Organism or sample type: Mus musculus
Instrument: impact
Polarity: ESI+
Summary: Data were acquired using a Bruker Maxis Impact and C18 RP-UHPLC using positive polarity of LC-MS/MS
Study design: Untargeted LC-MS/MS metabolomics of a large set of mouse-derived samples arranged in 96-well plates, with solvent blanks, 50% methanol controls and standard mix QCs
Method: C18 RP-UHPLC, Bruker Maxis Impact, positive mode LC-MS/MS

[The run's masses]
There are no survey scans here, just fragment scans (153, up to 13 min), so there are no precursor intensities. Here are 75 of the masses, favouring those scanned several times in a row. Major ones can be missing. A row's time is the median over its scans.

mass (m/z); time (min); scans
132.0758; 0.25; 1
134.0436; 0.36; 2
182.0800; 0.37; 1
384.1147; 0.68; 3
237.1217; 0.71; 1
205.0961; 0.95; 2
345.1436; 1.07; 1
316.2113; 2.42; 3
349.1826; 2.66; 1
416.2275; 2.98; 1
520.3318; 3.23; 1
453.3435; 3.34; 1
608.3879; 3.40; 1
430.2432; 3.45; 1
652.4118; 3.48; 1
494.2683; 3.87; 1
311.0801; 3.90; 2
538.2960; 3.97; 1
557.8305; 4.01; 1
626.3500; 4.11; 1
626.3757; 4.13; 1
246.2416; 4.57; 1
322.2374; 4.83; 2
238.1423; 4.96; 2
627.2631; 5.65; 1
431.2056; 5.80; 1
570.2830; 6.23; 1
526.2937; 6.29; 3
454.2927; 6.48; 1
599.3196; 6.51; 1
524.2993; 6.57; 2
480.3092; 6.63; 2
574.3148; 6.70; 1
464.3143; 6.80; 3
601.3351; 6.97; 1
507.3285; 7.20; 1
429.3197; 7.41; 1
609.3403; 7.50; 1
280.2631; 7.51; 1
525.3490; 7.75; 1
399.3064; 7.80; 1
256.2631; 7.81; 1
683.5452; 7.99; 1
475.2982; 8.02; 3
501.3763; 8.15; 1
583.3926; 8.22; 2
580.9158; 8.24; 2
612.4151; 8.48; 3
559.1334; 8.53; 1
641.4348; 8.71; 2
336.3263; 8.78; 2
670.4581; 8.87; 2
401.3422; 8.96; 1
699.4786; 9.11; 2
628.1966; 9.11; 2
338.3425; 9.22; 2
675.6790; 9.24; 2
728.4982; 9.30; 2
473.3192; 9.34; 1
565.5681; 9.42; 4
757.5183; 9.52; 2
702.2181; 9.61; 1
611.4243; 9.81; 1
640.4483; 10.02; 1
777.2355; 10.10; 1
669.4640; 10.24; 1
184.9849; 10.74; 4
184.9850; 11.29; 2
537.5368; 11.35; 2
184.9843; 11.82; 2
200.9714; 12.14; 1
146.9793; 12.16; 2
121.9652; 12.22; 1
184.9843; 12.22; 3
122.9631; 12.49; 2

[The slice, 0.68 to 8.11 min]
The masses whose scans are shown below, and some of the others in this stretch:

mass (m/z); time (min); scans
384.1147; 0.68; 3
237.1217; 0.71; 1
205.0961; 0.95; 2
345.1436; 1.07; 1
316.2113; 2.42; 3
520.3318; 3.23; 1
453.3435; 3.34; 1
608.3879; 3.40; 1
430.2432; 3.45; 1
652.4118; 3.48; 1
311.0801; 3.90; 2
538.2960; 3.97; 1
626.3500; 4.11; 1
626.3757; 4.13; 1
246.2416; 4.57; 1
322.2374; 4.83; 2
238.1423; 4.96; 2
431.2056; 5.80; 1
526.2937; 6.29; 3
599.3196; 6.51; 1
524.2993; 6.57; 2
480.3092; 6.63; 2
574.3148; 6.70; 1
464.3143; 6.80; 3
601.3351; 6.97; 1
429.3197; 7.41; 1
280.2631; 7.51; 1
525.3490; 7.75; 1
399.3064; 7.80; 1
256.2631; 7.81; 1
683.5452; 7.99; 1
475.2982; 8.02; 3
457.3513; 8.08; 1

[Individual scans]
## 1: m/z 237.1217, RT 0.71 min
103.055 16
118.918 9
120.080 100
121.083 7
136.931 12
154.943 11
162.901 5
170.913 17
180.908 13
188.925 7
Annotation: C12H17N2O3+; most likely C12H16N2O3 as [M+H]+. No structure assigned. This scan alone may not settle the call. Estimated probability 0.79.
Annotated peaks:
- 103.055 C8H7+
- 120.080 C8H10N+

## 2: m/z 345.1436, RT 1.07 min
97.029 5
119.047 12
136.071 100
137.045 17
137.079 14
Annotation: Tentatively Tyr-Tyr, NC(Cc1ccc(O)cc1)C(=O)NC(Cc1ccc(O)cc1)C(=O)O or a related isomer (C18H20N2O5, [M+H]+). Estimated probability 0.67. Likely class: Carboxylic acids and derivatives.
Annotated peaks:
- 97.029 C5H5O2+
- 137.079 C5H13O4+

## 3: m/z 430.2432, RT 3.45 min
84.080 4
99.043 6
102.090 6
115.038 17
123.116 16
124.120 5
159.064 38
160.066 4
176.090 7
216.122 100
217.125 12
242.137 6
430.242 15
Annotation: Likely COC(=O)CCC(=O)OCCN1C(C)(C)CC(OC(=O)CCC(=O)OC)CC1(C)C (C21H35NO8, [M+H]+). Estimated probability 0.78. Likely class: Carboxylic acids and derivatives.
Annotated peaks:
- 84.080 C5H10N+ tetrahydropyridinium (piperidine type)
- 99.043 C5H7O2+
- 102.090 C5H12NO+
- 115.038 C5H7O3+ from *C(=O)CCC(=O)OC
- 123.116 C9H15+
- 159.064 C7H11O4+ from *CCOC(=O)CCC(=O)OC
- 176.090 C7H14NO4+
- 216.122 C10H18NO4+
- 242.137 C12H20NO4+
- 430.242 C21H36NO8+ precursor
Structure candidates for C21H35NO8 [M+H]+, most likely first:
- COC(=O)CCC(=O)OCCN1C(C)(C)CC(OC(=O)CCC(=O)OC)CC1(C)C: 0.78
- none of these: 0.22

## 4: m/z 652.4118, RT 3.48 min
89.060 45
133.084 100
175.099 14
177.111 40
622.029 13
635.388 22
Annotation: Likely HO-PEG14-OH, OCCOCCOCCOCCOCCOCCOCCOCCOCCOCCOCCOCCOCCOCCO (C28H58O15, [M+NH4]+). Estimated probability 0.84. Likely class: Organooxygen compounds.
Annotated peaks:
- 89.060 C4H9O2+ from *CCOCCO
- 133.084 C6H13O3+ from *CCOCCOCCO
- 177.111 C8H17O4+ from *CCOCCOCCOCCO
Structure candidates for C28H58O15 [M+NH4]+, most likely first:
- HO-PEG14-OH, OCCOCCOCCOCCOCCOCCOCCOCCOCCOCCOCCOCCOCCOCCO: 0.84
- none of these: 0.16

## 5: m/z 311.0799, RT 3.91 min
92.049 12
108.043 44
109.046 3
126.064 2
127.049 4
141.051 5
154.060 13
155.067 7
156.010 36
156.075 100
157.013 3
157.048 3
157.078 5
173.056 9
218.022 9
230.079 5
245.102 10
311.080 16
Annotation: Likely Sulfadimethoxine, COc1cc(NS(=O)(=O)c2ccc(N)cc2)nc(OC)n1 (C12H14N4O4S, [M+H]+). Estimated probability 0.79. Likely class: Benzene and substituted derivatives.
Annotated peaks:
- 92.049 C6H6N+ from *c1ccc(N)cc1
- 108.043 C6H6NO+
- 154.060 C6H8N3O2+ from *Nc1cc(OC)nc(OC)n1
- 156.010 C6H6NO2S+ from *S(=O)(=O)c1ccc(N)cc1
- 156.075 C6H10N3O2+ from *Nc1cc(OC)nc(OC)n1
- 173.056 C6H9N2O4+
- 218.022 C6H8N3O4S+ from *S(=O)(=O)Nc1cc(OC)nc(OC)n1
- 245.102 C12H13N4O2+
- 311.080 C12H15N4O4S+ precursor
Structure candidates for C12H14N4O4S [M+H]+, most likely first:
- Sulfadimethoxine, COc1cc(NS(=O)(=O)c2ccc(N)cc2)nc(OC)n1: 0.79
- sulphamoprine, COc1cc(OC)nc(NS(=O)(=O)c2ccc(N)cc2)n1: 0.09
- Sulfadoxine, COc1ncnc(NS(=O)(=O)c2ccc(N)cc2)c1OC: 0.05
- none of these: 0.07

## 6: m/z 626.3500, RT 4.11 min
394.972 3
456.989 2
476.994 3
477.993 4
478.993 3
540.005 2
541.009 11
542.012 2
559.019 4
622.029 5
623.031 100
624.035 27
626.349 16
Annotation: Tentative composition C32H52NO11+. This scan alone may not settle the call. Some main peaks are unassigned, so the spectrum may be mixed.

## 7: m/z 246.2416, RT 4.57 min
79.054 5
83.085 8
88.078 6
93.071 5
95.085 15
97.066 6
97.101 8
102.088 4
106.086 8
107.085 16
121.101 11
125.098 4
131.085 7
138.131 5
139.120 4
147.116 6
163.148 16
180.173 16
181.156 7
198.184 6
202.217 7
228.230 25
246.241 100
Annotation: C14H32NO2+; most likely C14H31NO2 as [M+H]+. No structure assigned. Estimated probability 0.75.
Annotated peaks:
- 79.054 C6H7+
- 83.085 C6H11+
- 93.071 C7H9+
- 95.085 C7H11+
- 97.066 C6H9O+
- 97.101 C7H13+
- 106.086 C4H12NO2+
- 107.085 C8H11+
- 121.101 C9H13+
- 180.173 C12H22N+
- 198.184 C12H24NO+
- 202.217 C12H28NO+
- 228.230 C14H30NO+
- 246.241 C14H32NO2+ precursor

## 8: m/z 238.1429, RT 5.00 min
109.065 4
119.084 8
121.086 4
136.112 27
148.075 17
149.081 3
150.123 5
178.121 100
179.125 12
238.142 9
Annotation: C13H20NO3+; most likely C13H19NO3 as [M+H]+. No structure assigned. Estimated probability 0.85.
Annotated peaks:
- 109.065 C7H9O+
- 119.084 C9H11+
- 136.112 C9H14N+
- 148.075 C9H10NO+
- 178.121 C11H16NO+
- 238.142 C13H20NO3+ precursor

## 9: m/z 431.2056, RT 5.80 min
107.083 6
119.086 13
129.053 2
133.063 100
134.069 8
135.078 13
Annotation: C24H31O7+; most likely C24H30O7 as [M+H]+. No structure assigned. Estimated probability 0.72.
Annotated peaks:
- 119.086 C9H11+
- 133.063 C9H9O+
- 135.078 C9H11O+

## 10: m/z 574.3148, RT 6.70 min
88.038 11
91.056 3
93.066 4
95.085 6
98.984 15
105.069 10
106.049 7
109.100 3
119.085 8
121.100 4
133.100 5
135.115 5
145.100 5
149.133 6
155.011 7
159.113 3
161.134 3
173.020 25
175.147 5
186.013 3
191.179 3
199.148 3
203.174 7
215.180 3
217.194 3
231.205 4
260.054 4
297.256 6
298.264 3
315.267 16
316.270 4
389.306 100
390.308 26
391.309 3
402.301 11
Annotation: Tentatively the lipid LPS 22:4 (C28H48NO9P, [M+H]+). Estimated probability 0.58.
Annotated peaks:
- 88.038 C3H6NO2+
- 95.085 C7H11+
- 98.984 H4O4P+
- 105.069 C8H9+
- 106.049 C3H8NO3+
- 119.085 C9H11+
- 121.100 C9H13+
- 133.100 C10H13+
- 135.115 C10H15+
- 145.100 C11H13+
- 149.133 C11H17+
- 173.020 C3H10O6P+
- 175.147 C13H19+
- 260.054 C13H10NO5+
- 297.256 C22H33+
- 315.267 C22H35O+
- 389.306 C25H41O3+

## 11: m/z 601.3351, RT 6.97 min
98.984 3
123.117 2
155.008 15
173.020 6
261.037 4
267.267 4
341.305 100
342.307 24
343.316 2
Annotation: Likely the lipid LPI 18:0 (C27H53O12P, [M+H]+). Estimated probability 0.78.
Annotated peaks:
- 155.008 C3H8O5P+
- 173.020 C3H10O6P+
- 341.305 C21H41O3+

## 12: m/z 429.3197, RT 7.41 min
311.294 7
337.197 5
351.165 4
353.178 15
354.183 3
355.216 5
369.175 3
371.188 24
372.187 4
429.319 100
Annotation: Tentative composition C24H45O6+. This scan alone may not settle the call.

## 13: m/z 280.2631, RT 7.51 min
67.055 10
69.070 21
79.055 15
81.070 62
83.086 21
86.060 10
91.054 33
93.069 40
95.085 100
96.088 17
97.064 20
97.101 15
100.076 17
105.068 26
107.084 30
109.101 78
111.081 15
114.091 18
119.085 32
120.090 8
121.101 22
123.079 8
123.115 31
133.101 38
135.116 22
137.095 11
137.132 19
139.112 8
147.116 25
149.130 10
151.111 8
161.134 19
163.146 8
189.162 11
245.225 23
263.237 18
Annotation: Composition C18H34NO+; not identified further. Estimated probability 0.99.
Annotated peaks:
- 67.055 C5H7+
- 69.070 C5H9+
- 79.055 C6H7+
- 81.070 C6H9+
- 83.086 C6H11+
- 86.060 C4H8NO+
- 91.054 C7H7+
- 93.069 C7H9+
- 95.085 C7H11+
- 97.064 C6H9O+
- 97.101 C7H13+
- 100.076 C5H10NO+
- 105.068 C8H9+
- 107.084 C8H11+
- 109.101 C8H13+
- 111.081 C7H11O+
- 114.091 C6H12NO+
- 119.085 C9H11+
- 121.101 C9H13+
- 123.079 C8H11O+
- 123.115 C9H15+
- 133.101 C10H13+
- 135.116 C10H15+
- 137.095 C9H13O+
- 137.132 C10H17+
- 139.112 C9H15O+
- 147.116 C11H15+
- 151.111 C10H15O+
- 163.146 C12H19+
- 245.225 C18H29+
- 263.237 C18H31O+

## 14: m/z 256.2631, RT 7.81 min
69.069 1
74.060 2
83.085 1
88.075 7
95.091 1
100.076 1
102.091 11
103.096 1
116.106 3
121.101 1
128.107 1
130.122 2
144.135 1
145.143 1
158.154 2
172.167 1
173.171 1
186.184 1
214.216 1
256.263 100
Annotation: Likely Palmitamide, CCCCCCCCCCCCCCCC(N)=O or a close isomer (C16H33NO, [M+H]+). Estimated probability 0.74. Likely class: Fatty Acyls.
Annotated peaks:
- 69.069 C5H9+
- 74.060 C3H8NO+
- 83.085 C6H11+
- 88.075 C4H10NO+
- 100.076 C5H10NO+
- 102.091 C5H12NO+
- 116.106 C6H14NO+
- 121.101 C9H13+
- 128.107 C7H14NO+
- 130.122 C7H16NO+
- 158.154 C9H20NO+
- 186.184 C11H24NO+
- 214.216 C13H28NO+
- 256.263 C16H34NO+ precursor

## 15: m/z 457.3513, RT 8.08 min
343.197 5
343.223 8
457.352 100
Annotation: Composition C24H50NaO6+; not identified further. This ion alone may not settle the call.

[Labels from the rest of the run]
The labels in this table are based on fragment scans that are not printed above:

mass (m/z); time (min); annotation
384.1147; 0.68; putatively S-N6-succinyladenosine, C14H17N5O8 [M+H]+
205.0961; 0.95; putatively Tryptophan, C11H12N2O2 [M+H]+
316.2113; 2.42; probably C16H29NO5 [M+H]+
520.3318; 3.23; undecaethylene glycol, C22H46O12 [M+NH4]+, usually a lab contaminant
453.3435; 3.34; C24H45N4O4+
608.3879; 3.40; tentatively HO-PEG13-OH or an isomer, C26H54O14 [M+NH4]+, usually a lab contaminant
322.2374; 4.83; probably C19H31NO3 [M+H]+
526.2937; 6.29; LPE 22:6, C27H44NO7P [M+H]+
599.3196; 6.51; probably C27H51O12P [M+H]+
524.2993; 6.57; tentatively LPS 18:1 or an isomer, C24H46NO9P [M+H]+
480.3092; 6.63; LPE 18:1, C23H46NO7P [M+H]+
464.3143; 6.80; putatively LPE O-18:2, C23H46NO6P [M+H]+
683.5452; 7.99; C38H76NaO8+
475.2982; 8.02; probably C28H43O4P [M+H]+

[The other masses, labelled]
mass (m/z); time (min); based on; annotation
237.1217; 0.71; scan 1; probably C12H16N2O3 [M+H]+
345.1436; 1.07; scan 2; tentatively Tyr-Tyr or an isomer, C18H20N2O5 [M+H]+
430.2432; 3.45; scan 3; likely COC(=O)CCC(=O)OCCN1C(C)(C)CC(OC(=O)CCC(=O)OC)CC1(C)C, C21H35NO8 [M+H]+, usually a lab contaminant
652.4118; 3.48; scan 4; likely HO-PEG14-OH, C28H58O15 [M+NH4]+, usually a lab contaminant
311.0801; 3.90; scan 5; likely Sulfadimethoxine, C12H14N4O4S [M+H]+, often an added standard
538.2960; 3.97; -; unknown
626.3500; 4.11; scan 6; tentatively C32H52NO11+ (the spectrum may be mixed)
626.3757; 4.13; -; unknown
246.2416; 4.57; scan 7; probably C14H31NO2 [M+H]+
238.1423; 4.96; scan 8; probably C13H19NO3 [M+H]+
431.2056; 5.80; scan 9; probably C24H30O7 [M+H]+
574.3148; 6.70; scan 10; tentatively LPS 22:4, C28H48NO9P [M+H]+
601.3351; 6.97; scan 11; likely LPI 18:0, C27H53O12P [M+H]+
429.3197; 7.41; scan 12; tentatively C24H45O6+
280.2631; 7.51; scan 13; C18H34NO+
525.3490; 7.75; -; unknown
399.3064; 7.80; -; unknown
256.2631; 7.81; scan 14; likely Palmitamide or an isomer, C16H33NO [M+H]+, usually a lab contaminant
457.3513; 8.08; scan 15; probably C24H50NaO6+